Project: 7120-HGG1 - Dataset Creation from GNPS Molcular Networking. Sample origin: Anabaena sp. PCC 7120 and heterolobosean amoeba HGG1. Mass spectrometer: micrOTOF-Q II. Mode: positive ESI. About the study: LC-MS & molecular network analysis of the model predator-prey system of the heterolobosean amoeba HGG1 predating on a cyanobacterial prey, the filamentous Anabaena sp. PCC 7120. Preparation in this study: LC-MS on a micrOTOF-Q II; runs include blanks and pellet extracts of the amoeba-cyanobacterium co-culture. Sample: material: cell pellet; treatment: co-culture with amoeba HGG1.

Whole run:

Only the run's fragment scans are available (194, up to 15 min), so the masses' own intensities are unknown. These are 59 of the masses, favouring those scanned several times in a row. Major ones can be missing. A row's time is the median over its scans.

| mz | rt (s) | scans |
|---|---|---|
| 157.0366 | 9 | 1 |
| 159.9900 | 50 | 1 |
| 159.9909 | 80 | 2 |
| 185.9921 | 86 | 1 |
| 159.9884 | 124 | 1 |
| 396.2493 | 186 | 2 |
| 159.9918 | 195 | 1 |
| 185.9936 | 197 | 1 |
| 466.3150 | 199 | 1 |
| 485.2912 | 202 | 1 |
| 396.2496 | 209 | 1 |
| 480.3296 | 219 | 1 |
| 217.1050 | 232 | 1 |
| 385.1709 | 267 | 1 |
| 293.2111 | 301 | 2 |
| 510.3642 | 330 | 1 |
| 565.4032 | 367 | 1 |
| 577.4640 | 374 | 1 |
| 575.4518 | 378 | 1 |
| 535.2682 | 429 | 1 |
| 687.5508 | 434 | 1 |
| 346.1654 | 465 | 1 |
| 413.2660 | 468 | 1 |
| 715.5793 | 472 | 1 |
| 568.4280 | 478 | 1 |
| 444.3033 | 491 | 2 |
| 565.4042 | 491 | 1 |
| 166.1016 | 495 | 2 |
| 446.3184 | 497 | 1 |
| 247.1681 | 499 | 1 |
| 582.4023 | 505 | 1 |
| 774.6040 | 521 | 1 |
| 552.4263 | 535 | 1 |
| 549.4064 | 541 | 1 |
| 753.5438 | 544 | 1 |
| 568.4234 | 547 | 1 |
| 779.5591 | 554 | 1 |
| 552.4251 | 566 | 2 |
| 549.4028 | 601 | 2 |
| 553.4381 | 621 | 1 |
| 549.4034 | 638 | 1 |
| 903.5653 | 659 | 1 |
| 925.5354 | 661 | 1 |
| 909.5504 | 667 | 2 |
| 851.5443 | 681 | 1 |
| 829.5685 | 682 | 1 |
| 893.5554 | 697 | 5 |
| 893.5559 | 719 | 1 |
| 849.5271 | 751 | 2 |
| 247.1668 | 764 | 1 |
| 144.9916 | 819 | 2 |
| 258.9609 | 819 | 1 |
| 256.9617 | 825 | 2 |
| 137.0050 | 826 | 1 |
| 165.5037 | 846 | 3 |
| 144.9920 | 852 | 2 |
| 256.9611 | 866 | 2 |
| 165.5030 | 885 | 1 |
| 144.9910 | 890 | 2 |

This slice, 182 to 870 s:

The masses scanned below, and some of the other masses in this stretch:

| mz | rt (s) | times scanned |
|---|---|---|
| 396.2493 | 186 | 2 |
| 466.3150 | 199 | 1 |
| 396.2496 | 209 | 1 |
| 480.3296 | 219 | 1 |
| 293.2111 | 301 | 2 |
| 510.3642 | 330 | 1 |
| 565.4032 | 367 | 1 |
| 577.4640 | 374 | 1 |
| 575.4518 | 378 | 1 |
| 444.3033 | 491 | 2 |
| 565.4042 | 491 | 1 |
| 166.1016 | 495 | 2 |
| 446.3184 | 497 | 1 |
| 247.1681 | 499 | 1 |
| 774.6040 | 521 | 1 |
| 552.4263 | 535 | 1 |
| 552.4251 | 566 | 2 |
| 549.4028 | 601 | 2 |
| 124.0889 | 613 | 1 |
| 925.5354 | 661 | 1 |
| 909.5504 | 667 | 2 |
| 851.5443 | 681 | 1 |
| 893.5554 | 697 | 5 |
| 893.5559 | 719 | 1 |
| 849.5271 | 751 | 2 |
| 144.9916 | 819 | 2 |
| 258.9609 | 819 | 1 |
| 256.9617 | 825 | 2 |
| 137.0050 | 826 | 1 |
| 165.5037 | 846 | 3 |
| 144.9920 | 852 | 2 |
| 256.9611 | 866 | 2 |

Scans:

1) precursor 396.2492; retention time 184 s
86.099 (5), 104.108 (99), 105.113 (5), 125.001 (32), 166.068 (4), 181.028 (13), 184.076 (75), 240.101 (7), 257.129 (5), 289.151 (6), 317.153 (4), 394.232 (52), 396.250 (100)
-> Ion C18H39NO6P+, likely [M+H]+ of C18H38NO6P; structure open.

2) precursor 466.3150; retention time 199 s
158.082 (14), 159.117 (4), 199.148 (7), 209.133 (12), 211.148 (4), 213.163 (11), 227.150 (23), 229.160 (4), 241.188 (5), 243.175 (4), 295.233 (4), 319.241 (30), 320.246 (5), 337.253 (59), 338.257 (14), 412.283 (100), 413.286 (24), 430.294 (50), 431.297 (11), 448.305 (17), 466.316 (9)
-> [M+H]+ of C26H43NO6; best candidate, uncertain: glycocholic acid, CC(CCC(=O)NCC(=O)O)C1CCC2C3C(O)CC4CC(O)CCC4(C)C3CC(O)C12C. Likely class: Steroids and steroid derivatives.
Annotated peaks: m/z 158.082 C7H12NO3+; m/z 159.117 C12H15+; m/z 199.148 C15H19+; m/z 209.133 C16H17+; m/z 211.148 C16H19+; m/z 213.163 C16H21+; m/z 229.160 C16H21O+; m/z 243.175 C17H23O+; m/z 319.241 C24H31+; m/z 337.253 C24H33O+; m/z 412.283 C26H38NO3+; m/z 430.294 C26H40NO4+; m/z 448.305 C26H42NO5+; m/z 466.316 precursor
Possible structures for C26H43NO6 [M+H]+ (probability): 0.54 glycocholic acid, CC(CCC(=O)NCC(=O)O)C1CCC2C3C(O)CC4CC(O)CCC4(C)C3CC(O)C12C; 0.13 CC(CCC(=O)NCC(=O)O)C1CCC2C3(O)CCC4CC(O)CCC4(C)C3CC(O)C12C; 0.03 CC(CCC(=O)NCC(=O)O)C1CCC2C3CC(O)C4CC(O)CCC4(C)C3CC(O)C12C; 0.30 not listed

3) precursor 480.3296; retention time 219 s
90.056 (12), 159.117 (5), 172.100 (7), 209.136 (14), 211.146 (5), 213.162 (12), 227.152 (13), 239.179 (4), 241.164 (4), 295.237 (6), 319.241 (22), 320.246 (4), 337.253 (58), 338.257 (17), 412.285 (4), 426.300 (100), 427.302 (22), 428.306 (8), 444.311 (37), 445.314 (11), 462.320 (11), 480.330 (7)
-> Ion C27H46NO6+, likely [M+H]+ of C27H45NO6; structure open. Likely class: Steroids and steroid derivatives.
Annotated peaks: m/z 90.056 C3H8NO2+; m/z 159.117 C12H15+; m/z 213.162 C16H21+; m/z 239.179 C18H23+; m/z 319.241 C24H31+; m/z 337.253 C24H33O+; m/z 412.285 C26H38NO3+; m/z 426.300 C27H40NO3+; m/z 444.311 C27H42NO4+; m/z 462.320 C27H44NO5+; m/z 480.330 precursor

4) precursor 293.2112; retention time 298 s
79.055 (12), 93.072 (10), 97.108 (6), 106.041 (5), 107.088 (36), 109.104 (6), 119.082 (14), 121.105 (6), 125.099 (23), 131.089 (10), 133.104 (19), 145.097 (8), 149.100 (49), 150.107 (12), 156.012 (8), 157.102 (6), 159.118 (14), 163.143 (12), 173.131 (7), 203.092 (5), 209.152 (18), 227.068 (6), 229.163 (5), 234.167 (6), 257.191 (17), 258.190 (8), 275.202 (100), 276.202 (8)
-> Ion C18H29O3+, likely [M+H]+ of C18H28O3; structure open. Some main peaks are unassigned, so the spectrum may be mixed.

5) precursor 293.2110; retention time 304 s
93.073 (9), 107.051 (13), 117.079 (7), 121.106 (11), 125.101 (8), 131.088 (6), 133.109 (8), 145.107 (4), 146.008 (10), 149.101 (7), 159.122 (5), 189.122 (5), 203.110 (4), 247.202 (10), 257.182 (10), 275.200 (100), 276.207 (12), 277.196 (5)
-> Ion formula C18H29O3+; adduct and structure open.
Annotated peaks: m/z 275.200 C18H27O2+

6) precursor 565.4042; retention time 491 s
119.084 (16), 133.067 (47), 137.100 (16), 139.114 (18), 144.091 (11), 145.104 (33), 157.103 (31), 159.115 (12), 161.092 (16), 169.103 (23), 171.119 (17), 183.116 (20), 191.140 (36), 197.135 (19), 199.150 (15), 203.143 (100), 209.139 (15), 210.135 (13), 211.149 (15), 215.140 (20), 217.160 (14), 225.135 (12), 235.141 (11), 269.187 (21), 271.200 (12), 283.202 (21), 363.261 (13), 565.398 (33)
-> [M+Na]+ of C38H54O2; a weak lead is VAE 18:5, CCC=CCC=CCC=CCC=CCC=CCC(=O)OCC=C(C)C=CC=C(C)C=CC1=C(C)CCCC1(C)C or something close to it.
Annotated peaks: m/z 183.116 C14H15+; m/z 191.140 C11H20NaO+; m/z 199.150 C15H19+; m/z 211.149 C16H19+; m/z 215.140 C13H20NaO+; m/z 217.160 C15H21O+; m/z 269.187 C17H26NaO+; m/z 283.202 C18H28NaO+; m/z 565.398 precursor
Possible structures for C38H54O2 [M+Na]+ (probability): 0.11 VAE 18:5, CCC=CCC=CCC=CCC=CCC=CCC(=O)OCC=C(C)C=CC=C(C)C=CC1=C(C)CCCC1(C)C; 0.89 not listed

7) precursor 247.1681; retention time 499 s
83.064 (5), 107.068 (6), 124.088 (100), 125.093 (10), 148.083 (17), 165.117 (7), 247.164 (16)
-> Tentative composition C12H19N6+.
Annotated peaks: m/z 124.088 C6H10N3+; m/z 247.164 precursor

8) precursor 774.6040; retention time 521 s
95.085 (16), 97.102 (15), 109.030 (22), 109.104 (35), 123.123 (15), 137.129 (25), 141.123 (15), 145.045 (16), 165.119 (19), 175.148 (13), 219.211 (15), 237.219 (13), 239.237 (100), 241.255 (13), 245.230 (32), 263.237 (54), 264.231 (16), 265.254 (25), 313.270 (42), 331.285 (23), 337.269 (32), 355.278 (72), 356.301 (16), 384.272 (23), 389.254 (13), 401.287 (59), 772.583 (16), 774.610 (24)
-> Tentative composition C43H85NO8P+.
Annotated peaks: m/z 95.085 C7H11+; m/z 97.102 C7H13+; m/z 175.148 C13H19+; m/z 219.211 C16H27+; m/z 239.237 C16H31O+; m/z 263.237 C18H31O+; m/z 264.231 C17H30NO+; m/z 265.254 C18H33O+; m/z 331.285 C19H39O4+

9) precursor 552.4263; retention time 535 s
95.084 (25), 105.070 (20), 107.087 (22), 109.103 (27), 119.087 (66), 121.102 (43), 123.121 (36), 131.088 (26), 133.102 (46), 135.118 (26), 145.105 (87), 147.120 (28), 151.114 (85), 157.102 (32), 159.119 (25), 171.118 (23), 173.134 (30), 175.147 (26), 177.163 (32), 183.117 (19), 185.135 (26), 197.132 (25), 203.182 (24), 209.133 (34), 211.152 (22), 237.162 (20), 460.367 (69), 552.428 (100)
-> Tentative composition C32H58NO6+.
Annotated peaks: m/z 95.084 C7H11+; m/z 105.070 C8H9+; m/z 109.103 C8H13+; m/z 121.102 C9H13+; m/z 133.102 C10H13+; m/z 135.118 C10H15+; m/z 157.102 C12H13+; m/z 171.118 C13H15+; m/z 175.147 C13H19+; m/z 177.163 C13H21+; m/z 183.117 C14H15+; m/z 197.132 C15H17+; m/z 209.133 C16H17+; m/z 237.162 C18H21+; m/z 460.367 C25H50NO6+; m/z 552.428 precursor

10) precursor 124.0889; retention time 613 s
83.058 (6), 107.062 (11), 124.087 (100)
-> Ion C6H10N3+, likely [M+H]+ of C6H9N3; structure open. Likely class: Diazines.
Annotated peaks: m/z 107.062 C6H7N2+; m/z 124.087 precursor
Possible structures for C6H9N3 [M+H]+ (probability): 0.41 2-amino-4,6-dimethylpyrimidine, Cc1cc(C)nc(N)n1; 0.10 2,5-dimethylpyrimidin-4-amine, Cc1ncc(C)c(N)n1; 0.49 not listed

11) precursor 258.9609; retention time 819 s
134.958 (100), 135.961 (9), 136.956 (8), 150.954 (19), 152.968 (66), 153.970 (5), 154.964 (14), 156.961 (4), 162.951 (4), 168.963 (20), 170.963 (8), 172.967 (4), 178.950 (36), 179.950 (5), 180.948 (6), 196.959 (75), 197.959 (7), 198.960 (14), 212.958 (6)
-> Reads as inorganic or metal-containing ion.

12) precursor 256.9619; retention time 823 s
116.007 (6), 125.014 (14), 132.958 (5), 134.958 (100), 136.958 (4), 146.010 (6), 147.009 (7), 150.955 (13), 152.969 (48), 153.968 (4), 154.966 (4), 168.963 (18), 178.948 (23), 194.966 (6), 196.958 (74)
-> Reads as inorganic or metal-containing ion.

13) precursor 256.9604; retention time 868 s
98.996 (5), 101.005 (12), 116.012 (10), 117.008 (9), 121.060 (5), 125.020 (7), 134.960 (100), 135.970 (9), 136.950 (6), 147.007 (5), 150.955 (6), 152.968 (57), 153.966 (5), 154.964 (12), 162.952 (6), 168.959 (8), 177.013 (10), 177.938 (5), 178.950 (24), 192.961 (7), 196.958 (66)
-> Reads as inorganic or metal-containing ion.

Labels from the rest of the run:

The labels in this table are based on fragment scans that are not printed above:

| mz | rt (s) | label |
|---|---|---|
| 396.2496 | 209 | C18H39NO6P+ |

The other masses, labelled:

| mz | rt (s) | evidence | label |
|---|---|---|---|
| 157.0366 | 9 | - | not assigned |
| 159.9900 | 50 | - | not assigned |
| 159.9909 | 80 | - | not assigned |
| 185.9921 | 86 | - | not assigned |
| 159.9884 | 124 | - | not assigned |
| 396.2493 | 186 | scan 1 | probably C18H38NO6P [M+H]+ |
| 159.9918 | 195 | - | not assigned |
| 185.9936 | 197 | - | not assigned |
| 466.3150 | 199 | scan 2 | tentatively glycocholic acid, C26H43NO6 [M+H]+ |
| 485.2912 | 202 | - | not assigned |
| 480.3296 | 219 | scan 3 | probably C27H45NO6 [M+H]+ |
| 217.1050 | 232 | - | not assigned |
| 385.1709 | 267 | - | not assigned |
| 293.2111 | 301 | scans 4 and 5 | probably C18H28O3 [M+H]+ (the spectrum may be mixed) |
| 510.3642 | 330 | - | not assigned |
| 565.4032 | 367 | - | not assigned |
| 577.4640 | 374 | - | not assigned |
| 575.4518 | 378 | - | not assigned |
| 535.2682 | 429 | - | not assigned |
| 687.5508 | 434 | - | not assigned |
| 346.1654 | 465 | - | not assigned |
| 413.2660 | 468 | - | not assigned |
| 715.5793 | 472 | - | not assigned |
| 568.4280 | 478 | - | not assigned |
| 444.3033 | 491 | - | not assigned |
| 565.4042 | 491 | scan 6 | tentatively VAE 18:5 or an isomer, C38H54O2 [M+Na]+ |
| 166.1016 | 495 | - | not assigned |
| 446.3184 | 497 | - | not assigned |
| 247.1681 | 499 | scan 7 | tentatively C12H19N6+ |
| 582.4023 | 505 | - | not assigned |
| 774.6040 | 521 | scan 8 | tentatively C43H85NO8P+ |
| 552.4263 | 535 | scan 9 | tentatively C32H58NO6+ |
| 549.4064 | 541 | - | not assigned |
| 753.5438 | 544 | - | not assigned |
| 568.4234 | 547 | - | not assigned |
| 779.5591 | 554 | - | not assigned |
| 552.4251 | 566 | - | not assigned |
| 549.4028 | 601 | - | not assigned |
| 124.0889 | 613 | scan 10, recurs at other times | probably C6H9N3 [M+H]+ (perhaps background, or a peak's tail) |
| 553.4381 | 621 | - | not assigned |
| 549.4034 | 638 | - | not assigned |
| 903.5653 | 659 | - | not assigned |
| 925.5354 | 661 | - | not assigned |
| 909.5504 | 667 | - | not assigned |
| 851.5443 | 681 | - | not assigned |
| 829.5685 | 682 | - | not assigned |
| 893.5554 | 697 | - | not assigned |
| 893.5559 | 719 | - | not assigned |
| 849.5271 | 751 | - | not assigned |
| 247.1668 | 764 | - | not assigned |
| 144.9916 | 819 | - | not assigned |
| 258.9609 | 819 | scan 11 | probably an inorganic or metal-containing ion |
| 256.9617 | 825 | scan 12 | probably an inorganic or metal-containing ion |
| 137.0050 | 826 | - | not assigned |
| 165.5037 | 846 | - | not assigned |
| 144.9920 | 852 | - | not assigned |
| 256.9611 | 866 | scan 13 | probably an inorganic or metal-containing ion |
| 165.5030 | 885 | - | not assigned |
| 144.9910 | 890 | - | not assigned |